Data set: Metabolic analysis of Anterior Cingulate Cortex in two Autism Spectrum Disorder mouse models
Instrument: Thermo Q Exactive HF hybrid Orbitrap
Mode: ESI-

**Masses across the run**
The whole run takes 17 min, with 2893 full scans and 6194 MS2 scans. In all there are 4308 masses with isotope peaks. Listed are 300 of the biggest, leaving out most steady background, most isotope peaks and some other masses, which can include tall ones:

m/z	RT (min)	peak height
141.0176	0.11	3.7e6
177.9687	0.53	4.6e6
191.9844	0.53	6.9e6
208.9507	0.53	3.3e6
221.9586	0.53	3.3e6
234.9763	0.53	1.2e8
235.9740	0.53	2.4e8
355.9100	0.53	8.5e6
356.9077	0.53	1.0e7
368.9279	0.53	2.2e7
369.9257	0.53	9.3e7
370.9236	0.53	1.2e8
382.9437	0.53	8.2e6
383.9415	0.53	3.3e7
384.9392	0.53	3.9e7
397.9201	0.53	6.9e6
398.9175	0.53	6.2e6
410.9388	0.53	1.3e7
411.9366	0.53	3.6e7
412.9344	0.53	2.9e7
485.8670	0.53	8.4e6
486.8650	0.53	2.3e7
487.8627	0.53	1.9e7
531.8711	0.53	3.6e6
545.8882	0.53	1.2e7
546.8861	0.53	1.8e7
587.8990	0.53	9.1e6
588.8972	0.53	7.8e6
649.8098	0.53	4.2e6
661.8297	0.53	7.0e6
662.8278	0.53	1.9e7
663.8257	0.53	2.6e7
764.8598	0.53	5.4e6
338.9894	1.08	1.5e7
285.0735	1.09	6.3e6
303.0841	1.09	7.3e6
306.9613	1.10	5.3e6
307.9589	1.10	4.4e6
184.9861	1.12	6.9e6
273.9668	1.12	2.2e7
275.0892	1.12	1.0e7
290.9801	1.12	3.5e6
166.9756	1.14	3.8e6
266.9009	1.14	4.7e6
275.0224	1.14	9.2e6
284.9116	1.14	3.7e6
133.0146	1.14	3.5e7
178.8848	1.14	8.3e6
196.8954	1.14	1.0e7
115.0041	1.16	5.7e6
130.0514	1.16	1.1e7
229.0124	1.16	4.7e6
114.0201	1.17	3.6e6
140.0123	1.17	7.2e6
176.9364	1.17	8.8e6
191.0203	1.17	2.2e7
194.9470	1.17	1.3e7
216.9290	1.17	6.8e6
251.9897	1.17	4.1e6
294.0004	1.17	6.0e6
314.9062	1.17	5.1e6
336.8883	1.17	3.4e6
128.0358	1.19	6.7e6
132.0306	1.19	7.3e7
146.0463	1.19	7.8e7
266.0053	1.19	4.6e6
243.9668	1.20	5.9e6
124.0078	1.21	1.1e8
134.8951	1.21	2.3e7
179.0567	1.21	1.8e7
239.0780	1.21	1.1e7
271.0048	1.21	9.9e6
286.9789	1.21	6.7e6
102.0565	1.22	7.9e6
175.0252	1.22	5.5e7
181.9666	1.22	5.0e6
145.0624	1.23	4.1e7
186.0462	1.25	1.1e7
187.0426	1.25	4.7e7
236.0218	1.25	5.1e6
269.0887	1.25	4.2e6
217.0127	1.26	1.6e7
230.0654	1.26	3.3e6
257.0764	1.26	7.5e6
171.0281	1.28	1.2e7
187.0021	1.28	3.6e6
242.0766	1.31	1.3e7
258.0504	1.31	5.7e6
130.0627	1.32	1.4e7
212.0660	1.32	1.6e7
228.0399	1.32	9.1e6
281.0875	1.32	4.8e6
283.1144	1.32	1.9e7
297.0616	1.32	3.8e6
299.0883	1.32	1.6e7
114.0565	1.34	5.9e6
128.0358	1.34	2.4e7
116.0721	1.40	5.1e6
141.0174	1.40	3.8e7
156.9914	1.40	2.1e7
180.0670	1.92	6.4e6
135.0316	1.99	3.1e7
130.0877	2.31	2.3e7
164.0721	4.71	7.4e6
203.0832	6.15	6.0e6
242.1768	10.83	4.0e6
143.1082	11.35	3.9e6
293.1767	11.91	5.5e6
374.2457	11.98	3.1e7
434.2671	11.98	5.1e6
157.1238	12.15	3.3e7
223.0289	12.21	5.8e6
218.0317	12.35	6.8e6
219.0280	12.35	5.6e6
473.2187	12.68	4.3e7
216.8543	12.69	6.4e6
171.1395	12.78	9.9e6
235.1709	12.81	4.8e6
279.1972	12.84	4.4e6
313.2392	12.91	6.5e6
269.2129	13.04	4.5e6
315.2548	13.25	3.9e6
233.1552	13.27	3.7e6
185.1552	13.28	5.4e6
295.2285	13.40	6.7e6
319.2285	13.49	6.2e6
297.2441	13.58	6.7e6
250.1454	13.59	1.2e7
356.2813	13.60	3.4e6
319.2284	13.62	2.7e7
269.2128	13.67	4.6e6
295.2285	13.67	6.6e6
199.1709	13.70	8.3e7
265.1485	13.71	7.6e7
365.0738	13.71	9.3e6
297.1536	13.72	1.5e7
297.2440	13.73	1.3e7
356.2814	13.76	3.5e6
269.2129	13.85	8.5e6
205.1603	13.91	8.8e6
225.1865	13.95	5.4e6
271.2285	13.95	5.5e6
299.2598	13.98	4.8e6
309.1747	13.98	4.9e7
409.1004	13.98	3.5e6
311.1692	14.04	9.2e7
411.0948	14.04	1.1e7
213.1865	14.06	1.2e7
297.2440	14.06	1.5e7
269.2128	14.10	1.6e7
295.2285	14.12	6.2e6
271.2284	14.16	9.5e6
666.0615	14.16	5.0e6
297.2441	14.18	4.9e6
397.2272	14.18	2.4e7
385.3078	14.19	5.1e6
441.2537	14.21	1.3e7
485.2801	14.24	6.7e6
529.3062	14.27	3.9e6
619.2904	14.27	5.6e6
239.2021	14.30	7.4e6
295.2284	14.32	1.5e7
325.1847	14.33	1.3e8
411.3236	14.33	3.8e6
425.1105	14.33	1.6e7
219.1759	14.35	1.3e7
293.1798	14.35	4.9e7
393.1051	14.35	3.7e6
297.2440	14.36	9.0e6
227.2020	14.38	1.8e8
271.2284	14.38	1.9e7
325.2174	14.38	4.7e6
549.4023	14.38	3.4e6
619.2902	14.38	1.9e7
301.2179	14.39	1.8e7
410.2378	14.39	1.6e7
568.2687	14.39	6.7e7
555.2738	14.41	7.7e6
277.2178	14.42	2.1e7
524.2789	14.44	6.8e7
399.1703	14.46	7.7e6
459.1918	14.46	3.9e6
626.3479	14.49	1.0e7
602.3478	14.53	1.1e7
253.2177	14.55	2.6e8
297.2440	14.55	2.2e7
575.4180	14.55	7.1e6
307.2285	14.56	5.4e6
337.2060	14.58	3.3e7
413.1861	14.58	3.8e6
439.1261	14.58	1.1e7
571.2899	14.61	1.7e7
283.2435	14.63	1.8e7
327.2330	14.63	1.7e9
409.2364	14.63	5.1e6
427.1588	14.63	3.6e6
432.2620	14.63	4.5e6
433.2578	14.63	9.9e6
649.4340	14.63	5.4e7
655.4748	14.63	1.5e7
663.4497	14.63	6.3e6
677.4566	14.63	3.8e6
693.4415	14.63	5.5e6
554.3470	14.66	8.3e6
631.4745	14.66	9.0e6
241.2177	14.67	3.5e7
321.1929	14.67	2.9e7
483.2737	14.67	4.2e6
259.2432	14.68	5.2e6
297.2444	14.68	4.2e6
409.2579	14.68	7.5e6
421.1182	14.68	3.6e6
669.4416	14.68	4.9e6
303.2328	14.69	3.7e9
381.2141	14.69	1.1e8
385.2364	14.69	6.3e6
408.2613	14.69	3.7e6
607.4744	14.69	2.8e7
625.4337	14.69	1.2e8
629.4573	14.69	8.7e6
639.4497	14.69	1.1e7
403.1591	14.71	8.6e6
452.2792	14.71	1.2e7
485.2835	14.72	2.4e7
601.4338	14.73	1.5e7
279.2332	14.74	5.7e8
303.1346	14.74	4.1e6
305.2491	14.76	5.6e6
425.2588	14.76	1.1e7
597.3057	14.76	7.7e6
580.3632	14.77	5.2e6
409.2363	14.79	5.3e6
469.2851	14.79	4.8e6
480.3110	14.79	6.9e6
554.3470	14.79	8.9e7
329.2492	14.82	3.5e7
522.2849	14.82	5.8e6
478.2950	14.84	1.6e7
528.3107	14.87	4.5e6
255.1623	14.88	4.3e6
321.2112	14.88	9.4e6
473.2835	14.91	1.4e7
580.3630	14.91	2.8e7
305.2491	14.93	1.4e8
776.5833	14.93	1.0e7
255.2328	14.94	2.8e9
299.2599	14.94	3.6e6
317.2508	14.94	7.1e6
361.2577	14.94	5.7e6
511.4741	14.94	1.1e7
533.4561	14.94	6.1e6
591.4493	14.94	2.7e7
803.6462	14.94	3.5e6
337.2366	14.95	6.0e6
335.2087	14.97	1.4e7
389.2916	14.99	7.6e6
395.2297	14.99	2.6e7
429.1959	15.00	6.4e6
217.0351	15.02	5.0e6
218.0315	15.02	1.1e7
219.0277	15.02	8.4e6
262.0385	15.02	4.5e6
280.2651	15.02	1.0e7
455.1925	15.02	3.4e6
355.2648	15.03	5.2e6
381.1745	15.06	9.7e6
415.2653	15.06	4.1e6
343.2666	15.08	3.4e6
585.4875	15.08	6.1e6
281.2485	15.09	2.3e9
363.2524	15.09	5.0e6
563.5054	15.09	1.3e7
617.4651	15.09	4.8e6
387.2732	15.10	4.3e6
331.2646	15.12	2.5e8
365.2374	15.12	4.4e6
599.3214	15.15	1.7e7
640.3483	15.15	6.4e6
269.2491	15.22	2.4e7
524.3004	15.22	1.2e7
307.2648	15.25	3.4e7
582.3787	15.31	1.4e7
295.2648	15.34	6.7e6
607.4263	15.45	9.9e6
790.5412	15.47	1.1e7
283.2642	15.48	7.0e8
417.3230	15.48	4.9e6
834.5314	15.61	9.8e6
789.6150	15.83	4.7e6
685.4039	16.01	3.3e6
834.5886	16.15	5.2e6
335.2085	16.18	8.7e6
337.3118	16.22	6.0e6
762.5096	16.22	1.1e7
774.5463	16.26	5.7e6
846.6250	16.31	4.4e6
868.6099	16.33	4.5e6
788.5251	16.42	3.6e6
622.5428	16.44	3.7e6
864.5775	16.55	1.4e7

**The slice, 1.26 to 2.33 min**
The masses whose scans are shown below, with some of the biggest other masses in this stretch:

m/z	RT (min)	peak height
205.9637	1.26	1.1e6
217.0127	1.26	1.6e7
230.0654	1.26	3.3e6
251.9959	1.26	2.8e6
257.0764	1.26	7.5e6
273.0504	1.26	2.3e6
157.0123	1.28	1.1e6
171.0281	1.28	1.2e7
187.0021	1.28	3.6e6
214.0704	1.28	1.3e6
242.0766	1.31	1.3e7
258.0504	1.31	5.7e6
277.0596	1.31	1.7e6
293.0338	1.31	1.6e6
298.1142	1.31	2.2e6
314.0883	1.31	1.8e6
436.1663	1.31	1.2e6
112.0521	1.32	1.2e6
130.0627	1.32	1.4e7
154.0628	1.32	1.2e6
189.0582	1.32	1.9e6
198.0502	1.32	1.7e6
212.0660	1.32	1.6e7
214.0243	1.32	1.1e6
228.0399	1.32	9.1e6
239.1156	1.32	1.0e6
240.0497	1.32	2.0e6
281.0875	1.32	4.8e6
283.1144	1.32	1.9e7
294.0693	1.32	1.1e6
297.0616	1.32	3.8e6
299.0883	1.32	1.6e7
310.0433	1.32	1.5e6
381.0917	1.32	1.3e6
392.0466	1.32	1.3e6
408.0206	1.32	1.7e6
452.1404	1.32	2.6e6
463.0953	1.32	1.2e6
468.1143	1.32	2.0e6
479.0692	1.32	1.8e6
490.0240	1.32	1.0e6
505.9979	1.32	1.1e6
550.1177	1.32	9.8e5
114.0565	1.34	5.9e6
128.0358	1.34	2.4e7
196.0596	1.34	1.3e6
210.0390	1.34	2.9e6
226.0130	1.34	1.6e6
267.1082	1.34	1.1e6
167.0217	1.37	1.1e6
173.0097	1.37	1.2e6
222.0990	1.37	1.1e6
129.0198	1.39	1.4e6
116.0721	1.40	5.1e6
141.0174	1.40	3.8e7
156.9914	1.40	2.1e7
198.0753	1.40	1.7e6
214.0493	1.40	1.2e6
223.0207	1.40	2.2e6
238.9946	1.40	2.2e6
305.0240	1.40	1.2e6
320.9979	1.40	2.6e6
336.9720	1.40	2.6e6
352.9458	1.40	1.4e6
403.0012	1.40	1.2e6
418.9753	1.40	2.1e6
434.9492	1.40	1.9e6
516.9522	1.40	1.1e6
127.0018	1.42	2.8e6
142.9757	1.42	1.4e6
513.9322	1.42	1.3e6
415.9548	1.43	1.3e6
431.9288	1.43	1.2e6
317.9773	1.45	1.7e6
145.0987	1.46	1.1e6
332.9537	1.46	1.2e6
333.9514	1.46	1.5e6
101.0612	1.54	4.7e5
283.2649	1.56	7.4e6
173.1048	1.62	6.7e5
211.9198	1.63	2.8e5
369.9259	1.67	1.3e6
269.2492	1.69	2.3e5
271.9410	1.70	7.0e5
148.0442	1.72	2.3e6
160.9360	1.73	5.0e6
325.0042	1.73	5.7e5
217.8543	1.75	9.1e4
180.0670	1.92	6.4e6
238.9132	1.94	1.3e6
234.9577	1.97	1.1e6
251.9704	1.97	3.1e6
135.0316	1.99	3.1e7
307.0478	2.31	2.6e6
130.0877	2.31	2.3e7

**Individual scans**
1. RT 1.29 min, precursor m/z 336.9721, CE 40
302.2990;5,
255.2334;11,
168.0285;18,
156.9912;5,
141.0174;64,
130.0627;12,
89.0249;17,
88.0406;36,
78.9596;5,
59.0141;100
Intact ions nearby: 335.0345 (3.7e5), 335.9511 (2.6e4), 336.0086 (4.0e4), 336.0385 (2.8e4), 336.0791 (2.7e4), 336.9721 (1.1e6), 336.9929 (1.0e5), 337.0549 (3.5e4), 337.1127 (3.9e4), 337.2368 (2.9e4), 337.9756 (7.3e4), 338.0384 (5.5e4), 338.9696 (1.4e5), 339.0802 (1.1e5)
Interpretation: Reads as salt cluster ion (C8H12O8NaK2-). (p = 0.81)

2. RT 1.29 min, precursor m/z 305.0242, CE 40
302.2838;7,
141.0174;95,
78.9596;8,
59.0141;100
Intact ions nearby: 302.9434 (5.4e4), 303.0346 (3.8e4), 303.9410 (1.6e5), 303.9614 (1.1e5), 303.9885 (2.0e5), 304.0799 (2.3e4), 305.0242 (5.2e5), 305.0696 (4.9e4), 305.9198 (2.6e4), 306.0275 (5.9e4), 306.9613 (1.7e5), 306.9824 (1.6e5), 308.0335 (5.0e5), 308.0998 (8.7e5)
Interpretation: Reads as salt cluster ion (C8H12O8Na3-). (p = 0.96)

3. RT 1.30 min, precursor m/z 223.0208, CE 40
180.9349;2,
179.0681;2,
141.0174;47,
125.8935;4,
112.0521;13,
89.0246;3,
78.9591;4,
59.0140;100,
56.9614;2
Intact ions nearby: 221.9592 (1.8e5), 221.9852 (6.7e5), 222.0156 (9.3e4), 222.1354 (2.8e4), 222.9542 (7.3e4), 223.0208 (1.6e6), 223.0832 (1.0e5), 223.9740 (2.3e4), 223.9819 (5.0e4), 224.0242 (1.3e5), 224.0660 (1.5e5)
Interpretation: Reads as salt cluster ion (C6H9O6Na2-). (p = 0.97)

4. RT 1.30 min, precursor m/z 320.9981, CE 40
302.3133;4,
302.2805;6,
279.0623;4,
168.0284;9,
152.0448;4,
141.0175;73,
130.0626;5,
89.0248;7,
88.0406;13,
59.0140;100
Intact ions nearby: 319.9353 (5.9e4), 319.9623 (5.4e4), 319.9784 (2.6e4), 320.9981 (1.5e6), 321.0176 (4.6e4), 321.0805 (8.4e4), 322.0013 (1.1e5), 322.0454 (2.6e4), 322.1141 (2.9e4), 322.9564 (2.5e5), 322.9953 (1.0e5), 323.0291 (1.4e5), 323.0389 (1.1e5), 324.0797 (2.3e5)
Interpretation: Reads as salt cluster ion (C6H12O10PNa2-). (p = 0.95)

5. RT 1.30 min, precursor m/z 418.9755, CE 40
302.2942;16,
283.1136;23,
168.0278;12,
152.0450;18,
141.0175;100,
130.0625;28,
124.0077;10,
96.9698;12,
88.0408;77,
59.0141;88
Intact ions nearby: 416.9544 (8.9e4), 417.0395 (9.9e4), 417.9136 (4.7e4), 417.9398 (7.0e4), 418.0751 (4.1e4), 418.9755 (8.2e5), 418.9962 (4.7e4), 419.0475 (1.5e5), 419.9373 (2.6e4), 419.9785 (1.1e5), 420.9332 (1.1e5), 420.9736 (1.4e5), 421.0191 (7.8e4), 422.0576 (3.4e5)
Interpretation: Reads as salt cluster ion (C8H15O12PNa2K-). (p = 0.76)

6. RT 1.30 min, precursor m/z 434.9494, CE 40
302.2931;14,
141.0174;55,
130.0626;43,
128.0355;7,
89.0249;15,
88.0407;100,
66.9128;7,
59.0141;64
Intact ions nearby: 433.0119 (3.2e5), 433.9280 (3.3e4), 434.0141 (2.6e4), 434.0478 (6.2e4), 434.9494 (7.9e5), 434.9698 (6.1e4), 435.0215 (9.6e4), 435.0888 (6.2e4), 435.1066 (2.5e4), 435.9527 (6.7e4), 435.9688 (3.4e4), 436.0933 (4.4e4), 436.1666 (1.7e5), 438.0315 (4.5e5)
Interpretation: Reads as salt cluster ion (C8H15O12PNaK2-). (p = 0.77)

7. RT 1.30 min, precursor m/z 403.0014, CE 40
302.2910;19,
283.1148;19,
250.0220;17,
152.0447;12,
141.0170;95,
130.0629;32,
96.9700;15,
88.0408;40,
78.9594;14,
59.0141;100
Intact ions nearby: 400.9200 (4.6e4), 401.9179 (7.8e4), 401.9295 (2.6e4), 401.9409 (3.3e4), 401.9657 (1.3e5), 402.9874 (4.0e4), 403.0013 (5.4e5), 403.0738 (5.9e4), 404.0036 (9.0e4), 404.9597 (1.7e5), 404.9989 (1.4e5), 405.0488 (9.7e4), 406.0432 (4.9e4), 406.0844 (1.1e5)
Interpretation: Reads as salt cluster ion (C8H15O12PNa3-). (p = 0.92)

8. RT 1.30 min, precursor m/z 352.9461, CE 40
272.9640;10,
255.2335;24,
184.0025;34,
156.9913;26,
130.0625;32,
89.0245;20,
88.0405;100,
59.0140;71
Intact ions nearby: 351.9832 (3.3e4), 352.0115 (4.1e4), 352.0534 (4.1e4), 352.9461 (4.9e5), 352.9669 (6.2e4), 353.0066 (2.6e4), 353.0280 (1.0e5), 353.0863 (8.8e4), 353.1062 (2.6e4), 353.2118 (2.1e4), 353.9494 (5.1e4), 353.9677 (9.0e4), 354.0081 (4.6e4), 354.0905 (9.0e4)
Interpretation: Reads as salt cluster ion (C6H12O10PK2-). A better scan would help confirm this. (p = 0.91)

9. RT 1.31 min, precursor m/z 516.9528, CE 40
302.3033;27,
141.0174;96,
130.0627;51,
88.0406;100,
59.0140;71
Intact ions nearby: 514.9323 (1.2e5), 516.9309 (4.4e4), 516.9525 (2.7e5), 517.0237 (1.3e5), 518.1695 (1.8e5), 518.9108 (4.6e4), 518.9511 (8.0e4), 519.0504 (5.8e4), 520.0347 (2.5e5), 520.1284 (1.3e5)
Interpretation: Reads as salt cluster ion (C10H18O14PNa2K2-). (p = 0.72)

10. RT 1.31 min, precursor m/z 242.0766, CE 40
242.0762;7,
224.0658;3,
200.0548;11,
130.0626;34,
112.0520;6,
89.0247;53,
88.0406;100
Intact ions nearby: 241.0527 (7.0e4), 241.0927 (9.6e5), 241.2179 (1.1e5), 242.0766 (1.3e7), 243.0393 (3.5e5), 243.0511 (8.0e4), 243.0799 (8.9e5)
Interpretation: Unknown.

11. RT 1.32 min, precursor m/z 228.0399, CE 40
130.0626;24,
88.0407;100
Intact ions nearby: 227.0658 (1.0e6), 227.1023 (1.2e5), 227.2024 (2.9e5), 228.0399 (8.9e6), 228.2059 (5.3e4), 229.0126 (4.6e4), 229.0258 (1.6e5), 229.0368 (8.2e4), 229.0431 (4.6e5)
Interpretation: Tentative composition C4H11N3O6P-. Another ion of the same compound would help confirm this. (p = 0.88).
Peak formulas, by exact mass:
- m/z 130.0626 C4H8N3O2- (H3PO4 lost)
- m/z 88.0407 C3H6NO2-

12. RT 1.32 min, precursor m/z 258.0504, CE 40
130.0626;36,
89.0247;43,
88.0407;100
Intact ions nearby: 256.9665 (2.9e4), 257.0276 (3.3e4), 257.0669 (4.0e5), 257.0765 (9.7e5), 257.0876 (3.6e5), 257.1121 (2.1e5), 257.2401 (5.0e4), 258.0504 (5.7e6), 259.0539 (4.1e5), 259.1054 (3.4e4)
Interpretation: Unassigned.

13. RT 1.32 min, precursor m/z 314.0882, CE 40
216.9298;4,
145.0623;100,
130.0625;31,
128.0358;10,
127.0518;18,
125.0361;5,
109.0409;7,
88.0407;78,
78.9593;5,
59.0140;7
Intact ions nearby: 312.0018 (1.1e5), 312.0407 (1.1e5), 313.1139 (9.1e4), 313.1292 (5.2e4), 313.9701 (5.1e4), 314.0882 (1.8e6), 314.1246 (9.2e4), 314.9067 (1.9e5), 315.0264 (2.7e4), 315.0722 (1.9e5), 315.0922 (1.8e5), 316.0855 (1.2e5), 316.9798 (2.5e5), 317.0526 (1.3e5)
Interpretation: No confident match or formula.

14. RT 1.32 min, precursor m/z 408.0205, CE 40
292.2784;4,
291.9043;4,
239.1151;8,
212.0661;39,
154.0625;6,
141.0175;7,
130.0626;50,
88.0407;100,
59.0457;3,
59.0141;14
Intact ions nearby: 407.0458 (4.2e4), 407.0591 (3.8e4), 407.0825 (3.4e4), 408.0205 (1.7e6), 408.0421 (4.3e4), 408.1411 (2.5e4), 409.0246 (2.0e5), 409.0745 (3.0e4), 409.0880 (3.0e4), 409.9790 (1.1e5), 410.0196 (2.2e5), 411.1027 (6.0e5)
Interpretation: Unassigned.

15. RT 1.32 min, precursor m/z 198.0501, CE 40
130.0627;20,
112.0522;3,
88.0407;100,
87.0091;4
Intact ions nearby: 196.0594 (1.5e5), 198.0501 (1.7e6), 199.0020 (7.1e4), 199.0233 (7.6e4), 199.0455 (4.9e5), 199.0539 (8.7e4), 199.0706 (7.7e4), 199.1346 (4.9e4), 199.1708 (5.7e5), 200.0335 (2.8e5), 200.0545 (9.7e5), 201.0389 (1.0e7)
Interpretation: The ion is C5H9N3NaO4-. Another ion of the same compound would help confirm this. (p = 0.98).
Peak formulas, by exact mass:
- m/z 130.0627 C4H8N3O2- (CHNaO2 lost)
- m/z 88.0407 C3H6NO2-
- m/z 87.0091 C3H3O3-

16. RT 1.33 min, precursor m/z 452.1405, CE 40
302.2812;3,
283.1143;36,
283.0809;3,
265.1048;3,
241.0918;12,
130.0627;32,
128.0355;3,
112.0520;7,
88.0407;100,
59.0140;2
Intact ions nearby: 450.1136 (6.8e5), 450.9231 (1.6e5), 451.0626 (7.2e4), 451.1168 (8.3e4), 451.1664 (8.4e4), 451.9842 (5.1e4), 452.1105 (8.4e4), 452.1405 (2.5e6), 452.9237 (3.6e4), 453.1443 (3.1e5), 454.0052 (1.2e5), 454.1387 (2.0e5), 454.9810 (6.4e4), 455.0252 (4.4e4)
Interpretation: Unassigned.

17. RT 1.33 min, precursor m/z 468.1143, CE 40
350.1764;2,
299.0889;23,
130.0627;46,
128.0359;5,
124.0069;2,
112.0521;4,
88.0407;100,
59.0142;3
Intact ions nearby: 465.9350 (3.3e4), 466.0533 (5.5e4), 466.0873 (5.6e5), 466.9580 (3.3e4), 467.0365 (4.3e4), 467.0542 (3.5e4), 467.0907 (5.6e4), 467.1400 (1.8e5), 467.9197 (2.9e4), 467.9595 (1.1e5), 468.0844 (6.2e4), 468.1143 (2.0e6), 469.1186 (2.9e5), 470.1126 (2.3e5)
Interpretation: Unknown.

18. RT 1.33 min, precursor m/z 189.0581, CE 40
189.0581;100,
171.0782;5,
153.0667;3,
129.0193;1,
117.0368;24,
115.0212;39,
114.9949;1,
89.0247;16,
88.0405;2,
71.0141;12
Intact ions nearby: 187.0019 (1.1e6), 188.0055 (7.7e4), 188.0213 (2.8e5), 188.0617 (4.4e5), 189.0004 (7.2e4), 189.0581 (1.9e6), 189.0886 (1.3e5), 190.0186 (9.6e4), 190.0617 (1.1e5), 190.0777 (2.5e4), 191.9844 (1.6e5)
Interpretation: No confident match or formula.

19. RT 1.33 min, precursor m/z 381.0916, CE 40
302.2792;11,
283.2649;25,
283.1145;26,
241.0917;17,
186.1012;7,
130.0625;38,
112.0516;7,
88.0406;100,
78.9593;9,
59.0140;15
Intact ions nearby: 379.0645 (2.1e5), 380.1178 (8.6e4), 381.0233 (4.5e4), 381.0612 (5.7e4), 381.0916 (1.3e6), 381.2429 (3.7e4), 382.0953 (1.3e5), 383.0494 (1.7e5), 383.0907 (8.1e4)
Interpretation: Losses from the precursor: H3PO4 to 283.1145.

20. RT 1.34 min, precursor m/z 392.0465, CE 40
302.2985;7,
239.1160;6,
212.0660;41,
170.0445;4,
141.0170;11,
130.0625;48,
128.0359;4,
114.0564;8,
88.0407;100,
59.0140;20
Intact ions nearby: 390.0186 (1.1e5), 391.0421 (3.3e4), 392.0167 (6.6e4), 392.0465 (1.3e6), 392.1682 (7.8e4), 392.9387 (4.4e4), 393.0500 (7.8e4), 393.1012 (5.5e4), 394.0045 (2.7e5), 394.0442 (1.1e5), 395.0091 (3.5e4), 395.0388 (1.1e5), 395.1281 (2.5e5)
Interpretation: Unknown.

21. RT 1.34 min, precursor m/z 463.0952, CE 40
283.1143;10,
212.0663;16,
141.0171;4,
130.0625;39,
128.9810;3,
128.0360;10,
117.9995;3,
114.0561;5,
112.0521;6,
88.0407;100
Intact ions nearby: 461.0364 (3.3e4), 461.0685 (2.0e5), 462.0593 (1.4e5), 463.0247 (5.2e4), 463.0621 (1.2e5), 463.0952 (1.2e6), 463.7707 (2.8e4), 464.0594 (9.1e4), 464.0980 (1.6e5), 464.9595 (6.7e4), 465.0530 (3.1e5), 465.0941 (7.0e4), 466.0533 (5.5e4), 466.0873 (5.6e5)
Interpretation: No annotation.

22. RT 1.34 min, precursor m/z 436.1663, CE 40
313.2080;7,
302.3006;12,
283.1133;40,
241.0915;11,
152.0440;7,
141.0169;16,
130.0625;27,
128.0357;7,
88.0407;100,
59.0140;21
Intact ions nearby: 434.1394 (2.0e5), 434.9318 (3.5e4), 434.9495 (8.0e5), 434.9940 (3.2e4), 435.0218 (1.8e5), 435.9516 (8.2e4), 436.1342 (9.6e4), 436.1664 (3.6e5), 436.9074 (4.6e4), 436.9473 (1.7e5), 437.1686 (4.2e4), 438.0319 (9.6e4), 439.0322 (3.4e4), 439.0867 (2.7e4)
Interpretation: Unassigned.

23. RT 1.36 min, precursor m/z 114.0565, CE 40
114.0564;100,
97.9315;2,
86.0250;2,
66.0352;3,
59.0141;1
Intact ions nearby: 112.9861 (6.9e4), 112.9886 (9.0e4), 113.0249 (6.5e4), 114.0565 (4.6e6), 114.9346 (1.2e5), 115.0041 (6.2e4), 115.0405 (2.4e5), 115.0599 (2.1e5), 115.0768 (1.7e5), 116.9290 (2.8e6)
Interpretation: C5H9NO2, seen as [M-H]-; assigned to Proline, O=C(O)C1CCCN1. (p = 0.92). Likely class: Carboxylic acids and derivatives.
Structure candidates for C5H9NO2 [M-H]-, most likely first:
- Proline, O=C(O)C1CCCN1: 0.92
- 2-(prop-1-enylamino)acetic acid, CC=CNCC(=O)O: 0.05
- something else: 0.03
Peak formulas, by exact mass:
- m/z 114.0564 precursor
- m/z 86.0250 C3H4NO2- (C2H4 lost)
- m/z 66.0352 C4H4N- (CH4O2 lost)
- m/z 59.0141 C2H3O2- acetate or sugar cross-ring ion

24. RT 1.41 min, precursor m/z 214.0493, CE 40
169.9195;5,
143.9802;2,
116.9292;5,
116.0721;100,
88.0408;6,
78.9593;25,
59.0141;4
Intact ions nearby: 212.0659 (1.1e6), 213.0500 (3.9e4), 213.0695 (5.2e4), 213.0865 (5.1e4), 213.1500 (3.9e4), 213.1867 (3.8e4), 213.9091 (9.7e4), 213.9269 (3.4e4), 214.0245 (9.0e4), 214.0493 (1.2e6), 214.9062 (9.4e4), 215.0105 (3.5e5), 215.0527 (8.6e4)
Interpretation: Ion C5H13NO6P-, likely [M+HCOO]- of C4H12NO4P; structure open. Another ion of the same compound would help confirm this. (p = 0.92).
Peak formulas, by exact mass:
- m/z 116.0721 C5H10NO2- (H3PO4 lost)
- m/z 88.0408 C3H6NO2-
- m/z 78.9593 O3P-

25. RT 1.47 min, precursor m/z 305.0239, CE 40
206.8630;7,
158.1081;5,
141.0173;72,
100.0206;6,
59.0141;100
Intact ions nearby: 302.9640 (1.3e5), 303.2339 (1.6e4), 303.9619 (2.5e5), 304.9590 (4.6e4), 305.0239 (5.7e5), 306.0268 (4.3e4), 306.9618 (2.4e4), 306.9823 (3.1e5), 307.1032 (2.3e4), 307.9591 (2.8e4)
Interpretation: Reads as salt cluster ion (C8H12O8Na3-). A better scan would help confirm this. (p = 0.95)

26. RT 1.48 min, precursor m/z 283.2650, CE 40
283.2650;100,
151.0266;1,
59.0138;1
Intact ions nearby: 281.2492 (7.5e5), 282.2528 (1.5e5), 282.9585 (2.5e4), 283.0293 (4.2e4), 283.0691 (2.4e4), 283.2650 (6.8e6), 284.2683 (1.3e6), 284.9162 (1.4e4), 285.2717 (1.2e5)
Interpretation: Ion C18H35O2-, likely [M-H]- of C18H36O2; structure open. A better scan would help confirm this. (p = 0.82).
Peak formulas, by exact mass:
- m/z 283.2650 precursor
- m/z 59.0138 C2H3O2-

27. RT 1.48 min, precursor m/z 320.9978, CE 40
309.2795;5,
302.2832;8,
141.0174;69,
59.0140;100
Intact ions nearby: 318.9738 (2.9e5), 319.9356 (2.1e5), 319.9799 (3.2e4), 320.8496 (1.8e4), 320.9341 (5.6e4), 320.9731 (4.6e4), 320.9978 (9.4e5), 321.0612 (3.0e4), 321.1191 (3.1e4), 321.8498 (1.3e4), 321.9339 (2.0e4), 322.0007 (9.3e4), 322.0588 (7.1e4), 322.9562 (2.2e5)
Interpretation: Reads as salt cluster ion (C6H12O10PNa2-). (p = 0.96)

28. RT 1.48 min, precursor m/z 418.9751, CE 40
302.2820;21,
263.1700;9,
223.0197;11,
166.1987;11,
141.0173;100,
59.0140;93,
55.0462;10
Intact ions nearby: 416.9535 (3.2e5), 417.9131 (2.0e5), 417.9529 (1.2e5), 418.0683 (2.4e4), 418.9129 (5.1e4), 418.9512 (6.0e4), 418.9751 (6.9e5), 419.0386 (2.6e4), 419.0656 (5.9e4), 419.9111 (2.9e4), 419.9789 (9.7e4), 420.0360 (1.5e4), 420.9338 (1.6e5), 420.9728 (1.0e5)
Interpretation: Reads as salt cluster ion (C10H15O10Na2K2-). (p = 0.88)

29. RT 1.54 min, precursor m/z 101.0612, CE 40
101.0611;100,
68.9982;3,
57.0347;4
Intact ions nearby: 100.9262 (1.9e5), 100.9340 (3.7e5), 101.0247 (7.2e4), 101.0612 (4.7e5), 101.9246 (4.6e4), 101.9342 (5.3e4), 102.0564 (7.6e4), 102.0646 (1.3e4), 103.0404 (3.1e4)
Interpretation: Ion C5H9O2-, likely [M-H]- of C5H10O2; structure open. (p = 0.99).
Peak formulas, by exact mass:
- m/z 101.0611 precursor
- m/z 57.0347 C3H5O- (C2H4O lost)

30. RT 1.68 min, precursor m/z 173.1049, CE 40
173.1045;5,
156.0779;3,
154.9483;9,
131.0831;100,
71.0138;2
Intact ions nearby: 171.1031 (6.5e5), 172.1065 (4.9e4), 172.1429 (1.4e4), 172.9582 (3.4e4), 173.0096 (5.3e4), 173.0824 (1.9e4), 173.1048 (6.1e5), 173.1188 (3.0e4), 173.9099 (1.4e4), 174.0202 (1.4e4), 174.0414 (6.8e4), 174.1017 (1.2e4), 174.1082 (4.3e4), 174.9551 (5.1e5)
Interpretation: Ion C6H13N4O2-, likely [M-H]- of C6H14N4O2; structure open. (p = 0.99).
Structure candidates for C6H14N4O2 [M-H]-, most likely first:
- Arginine, NC(N)=NCCCC(N)C(=O)O: 0.44
- 3-amino-5-(diaminomethylideneamino)pentanoic acid, N=C(N)NCCC(N)CC(=O)O: 0.04
- 2-amino-4-[carbamimidoyl(methyl)amino]butanoic acid, CN(CCC(N)C(=O)O)C(=N)N: 0.03
- something else: 0.49
Peak formulas, by exact mass:
- m/z 173.1045 precursor
- m/z 131.0831 C5H11N2O2- (CH2N2 lost)

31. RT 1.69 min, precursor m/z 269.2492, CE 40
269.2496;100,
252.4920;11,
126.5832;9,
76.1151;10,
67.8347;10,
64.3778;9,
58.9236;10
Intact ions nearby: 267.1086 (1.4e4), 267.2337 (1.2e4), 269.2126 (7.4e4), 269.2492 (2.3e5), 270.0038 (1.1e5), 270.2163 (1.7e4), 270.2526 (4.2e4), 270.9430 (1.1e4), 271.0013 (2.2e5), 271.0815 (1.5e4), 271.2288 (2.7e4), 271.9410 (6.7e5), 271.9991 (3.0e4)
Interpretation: Tentative composition C17H33O2-. A better scan would help confirm this.

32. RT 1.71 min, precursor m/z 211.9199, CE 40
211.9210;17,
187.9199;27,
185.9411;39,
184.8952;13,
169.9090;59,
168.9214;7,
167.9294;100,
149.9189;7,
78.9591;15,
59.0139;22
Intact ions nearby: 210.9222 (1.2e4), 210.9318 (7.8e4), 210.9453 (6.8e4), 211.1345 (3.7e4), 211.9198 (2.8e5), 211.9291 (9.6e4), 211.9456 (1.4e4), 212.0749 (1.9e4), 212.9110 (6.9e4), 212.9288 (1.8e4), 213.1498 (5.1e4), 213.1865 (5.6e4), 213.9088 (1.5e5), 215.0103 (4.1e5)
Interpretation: Reads as inorganic or metal-containing ion. (p = 0.80)

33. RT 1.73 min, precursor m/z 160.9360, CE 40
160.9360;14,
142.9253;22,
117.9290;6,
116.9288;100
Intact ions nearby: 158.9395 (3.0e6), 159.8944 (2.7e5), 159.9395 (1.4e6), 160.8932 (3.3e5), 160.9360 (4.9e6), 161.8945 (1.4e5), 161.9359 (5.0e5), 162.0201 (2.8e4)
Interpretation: Reads as inorganic or metal-containing ion. (p = 0.80)

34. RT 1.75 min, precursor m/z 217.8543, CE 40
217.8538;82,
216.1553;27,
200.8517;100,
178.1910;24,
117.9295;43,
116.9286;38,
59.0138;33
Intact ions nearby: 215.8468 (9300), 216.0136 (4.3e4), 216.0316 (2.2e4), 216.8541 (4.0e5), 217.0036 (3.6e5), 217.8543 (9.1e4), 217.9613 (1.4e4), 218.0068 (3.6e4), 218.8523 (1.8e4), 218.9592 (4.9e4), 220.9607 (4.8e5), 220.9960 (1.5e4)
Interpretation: Reads as inorganic or metal-containing ion. (p = 0.80)

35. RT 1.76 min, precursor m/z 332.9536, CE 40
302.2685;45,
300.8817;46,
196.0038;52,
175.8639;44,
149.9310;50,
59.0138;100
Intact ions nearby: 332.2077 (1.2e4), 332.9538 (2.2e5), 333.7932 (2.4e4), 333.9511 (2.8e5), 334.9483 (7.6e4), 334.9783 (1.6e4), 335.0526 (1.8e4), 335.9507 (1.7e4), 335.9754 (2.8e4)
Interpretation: Reads as salt cluster ion (C2H11O9Na5K-). A better scan would help confirm this. (p = 0.93)

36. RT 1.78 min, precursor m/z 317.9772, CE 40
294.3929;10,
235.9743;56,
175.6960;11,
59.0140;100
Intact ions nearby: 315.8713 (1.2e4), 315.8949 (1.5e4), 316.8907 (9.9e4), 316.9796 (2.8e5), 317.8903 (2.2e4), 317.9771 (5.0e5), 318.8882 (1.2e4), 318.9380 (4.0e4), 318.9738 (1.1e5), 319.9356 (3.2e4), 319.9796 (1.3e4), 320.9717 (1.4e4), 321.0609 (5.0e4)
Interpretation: Reads as salt cluster ion (C6H11NO8PNaK-). (p = 0.95)

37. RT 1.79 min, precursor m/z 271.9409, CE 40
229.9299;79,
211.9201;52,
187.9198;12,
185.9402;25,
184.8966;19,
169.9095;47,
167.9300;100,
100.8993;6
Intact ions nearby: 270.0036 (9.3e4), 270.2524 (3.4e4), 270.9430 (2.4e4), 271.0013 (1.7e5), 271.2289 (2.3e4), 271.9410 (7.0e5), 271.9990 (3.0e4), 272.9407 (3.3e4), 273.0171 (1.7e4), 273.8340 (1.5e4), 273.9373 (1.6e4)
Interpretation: Reads as inorganic or metal-containing ion. (p = 0.80)

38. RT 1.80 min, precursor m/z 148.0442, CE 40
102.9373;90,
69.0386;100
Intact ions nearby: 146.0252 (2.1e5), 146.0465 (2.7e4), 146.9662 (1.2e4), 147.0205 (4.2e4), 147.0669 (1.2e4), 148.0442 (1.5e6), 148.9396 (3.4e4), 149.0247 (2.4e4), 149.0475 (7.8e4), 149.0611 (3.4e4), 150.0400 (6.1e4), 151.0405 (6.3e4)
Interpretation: Tentative composition C5H10NO2S-. A better scan would help confirm this. Much of the strong signal is not assigned to this ion.

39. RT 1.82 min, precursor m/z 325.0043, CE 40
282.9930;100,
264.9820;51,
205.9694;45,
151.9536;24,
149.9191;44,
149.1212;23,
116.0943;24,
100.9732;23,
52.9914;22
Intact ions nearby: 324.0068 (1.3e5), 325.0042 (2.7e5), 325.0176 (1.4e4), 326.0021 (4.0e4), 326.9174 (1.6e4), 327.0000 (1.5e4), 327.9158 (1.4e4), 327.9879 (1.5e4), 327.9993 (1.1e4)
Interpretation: Reads as inorganic or metal-containing ion. (p = 0.80)

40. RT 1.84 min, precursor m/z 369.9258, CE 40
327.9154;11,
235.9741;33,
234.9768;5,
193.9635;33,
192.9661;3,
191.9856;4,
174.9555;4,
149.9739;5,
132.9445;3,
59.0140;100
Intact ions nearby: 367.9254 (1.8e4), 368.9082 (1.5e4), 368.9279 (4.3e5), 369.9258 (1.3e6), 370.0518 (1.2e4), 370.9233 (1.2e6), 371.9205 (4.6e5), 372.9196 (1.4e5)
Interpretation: Reads as inorganic or metal-containing ion. (p = 0.80)

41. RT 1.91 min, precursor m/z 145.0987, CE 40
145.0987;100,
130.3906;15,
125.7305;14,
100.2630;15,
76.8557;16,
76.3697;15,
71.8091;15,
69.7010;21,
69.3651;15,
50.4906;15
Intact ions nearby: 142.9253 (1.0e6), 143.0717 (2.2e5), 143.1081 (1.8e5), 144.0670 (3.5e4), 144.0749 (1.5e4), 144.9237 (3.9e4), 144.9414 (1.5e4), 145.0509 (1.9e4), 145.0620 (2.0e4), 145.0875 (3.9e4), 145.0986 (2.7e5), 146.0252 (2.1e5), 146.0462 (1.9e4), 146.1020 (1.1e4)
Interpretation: Tentative composition C6H13N2O2-. A better scan would help confirm this. Much of the strong signal is not assigned to this ion.

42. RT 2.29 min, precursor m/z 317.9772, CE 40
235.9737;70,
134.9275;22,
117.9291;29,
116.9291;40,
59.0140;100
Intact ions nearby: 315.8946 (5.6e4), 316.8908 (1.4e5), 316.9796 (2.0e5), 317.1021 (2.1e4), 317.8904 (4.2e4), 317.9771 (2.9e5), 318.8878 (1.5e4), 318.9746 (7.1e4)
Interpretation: Reads as inorganic or metal-containing ion. (p = 0.80)

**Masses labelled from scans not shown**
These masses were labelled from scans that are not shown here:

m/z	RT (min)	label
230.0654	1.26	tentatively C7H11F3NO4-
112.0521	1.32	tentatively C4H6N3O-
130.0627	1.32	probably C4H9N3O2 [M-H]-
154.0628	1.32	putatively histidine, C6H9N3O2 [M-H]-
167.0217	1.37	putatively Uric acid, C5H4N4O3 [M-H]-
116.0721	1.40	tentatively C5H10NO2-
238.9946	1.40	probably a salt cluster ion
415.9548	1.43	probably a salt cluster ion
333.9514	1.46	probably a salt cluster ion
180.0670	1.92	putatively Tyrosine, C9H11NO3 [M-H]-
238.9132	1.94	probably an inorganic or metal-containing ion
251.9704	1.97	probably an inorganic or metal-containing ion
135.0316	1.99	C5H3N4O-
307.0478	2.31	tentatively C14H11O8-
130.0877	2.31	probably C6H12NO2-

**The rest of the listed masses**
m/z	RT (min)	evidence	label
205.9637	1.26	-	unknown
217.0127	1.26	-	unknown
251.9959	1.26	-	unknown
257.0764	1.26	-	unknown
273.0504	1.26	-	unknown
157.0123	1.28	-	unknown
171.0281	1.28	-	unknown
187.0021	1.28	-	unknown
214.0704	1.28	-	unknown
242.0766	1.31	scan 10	unknown
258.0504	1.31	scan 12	unknown
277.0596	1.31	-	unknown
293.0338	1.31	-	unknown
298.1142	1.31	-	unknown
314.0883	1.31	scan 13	unknown
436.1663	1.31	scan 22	unknown
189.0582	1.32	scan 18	unknown
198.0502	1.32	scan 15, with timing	probably [M-H+HCOONa]- of the molecule that gives 130.0627 (C4H9N3O2)
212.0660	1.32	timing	probably [M-H+CH3COONa]- of the molecule that gives 130.0627 (C4H9N3O2)
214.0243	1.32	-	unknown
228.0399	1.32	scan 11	tentatively C4H11N3O6P-, which with 310.0433 and 479.0692 fits [M-H]- of C4H12N3O6P
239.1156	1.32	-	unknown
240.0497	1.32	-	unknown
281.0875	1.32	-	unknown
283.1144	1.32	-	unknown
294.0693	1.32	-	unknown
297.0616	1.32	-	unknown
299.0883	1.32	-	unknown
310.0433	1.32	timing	probably [M-H+CH3COONa]- of the molecule that gives 228.0399 (tentatively C4H12N3O6P)
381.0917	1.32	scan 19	unknown
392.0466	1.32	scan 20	unknown
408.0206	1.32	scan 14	unknown
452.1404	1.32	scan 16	unknown
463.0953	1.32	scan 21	unknown
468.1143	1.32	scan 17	unknown
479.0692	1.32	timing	probably [2M+Na-2H]- of the molecule that gives 228.0399 (tentatively C4H12N3O6P)
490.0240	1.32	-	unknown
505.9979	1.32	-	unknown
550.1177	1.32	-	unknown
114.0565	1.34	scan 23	Proline, C5H9NO2 [M-H]-
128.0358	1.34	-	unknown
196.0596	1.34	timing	probably [M-H+CH3COONa]- of the molecule that gives 114.0565 (Proline)
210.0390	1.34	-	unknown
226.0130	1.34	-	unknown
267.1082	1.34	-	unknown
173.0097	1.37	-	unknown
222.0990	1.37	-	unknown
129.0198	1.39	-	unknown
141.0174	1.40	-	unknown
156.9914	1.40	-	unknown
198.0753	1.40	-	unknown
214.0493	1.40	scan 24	probably C4H12NO4P [M+HCOO]-
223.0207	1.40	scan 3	probably a salt cluster ion
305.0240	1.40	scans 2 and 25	probably a salt cluster ion
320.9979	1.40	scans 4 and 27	probably a salt cluster ion
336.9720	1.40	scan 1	probably a salt cluster ion
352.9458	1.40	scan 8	probably a salt cluster ion
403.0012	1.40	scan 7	probably a salt cluster ion
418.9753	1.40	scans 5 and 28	probably a salt cluster ion
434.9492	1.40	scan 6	probably a salt cluster ion
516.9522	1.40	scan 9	probably a salt cluster ion
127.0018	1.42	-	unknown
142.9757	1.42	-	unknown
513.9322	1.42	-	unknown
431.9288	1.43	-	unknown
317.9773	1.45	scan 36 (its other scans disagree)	probably a salt cluster ion
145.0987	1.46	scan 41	tentatively C6H13N2O2- (the spectrum may be mixed)
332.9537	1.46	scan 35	probably a salt cluster ion
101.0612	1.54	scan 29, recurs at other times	probably C5H10O2 [M-H]- (perhaps background, or a peak's tail)
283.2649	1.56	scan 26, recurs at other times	probably C18H36O2 [M-H]- (perhaps background, or a peak's tail)
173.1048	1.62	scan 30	probably C6H14N4O2 [M-H]-
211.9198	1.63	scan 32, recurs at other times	probably an inorganic or metal-containing ion (perhaps background, or a peak's tail)
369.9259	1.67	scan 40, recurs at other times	probably an inorganic or metal-containing ion (perhaps background, or a peak's tail)
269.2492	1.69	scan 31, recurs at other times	tentatively C17H33O2- (perhaps background, or a peak's tail)
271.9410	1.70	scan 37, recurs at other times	probably an inorganic or metal-containing ion (perhaps background, or a peak's tail)
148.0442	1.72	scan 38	tentatively C5H10NO2S- (the spectrum may be mixed)
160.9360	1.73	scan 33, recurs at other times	probably an inorganic or metal-containing ion (perhaps background, or a peak's tail)
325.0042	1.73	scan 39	probably an inorganic or metal-containing ion
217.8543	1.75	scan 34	probably an inorganic or metal-containing ion
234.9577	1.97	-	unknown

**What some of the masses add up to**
- At 1.32 min, 3 masses probably come from one molecule, C4H9N3O2: 130.0627 [M-H]-, 198.0502 [M-H+HCOONa]- and 212.0660 [M-H+CH3COONa]-.
- At 1.32 min, 3 masses probably come from one molecule, C4H12N3O6P: 228.0399 [M-H]-, 310.0433 [M-H+CH3COONa]- and 479.0692 [2M+Na-2H]-.
- At 1.34 min, 2 masses probably come from one molecule, Proline (C5H9NO2): 114.0565 [M-H]- and 196.0596 [M-H+CH3COONa]-.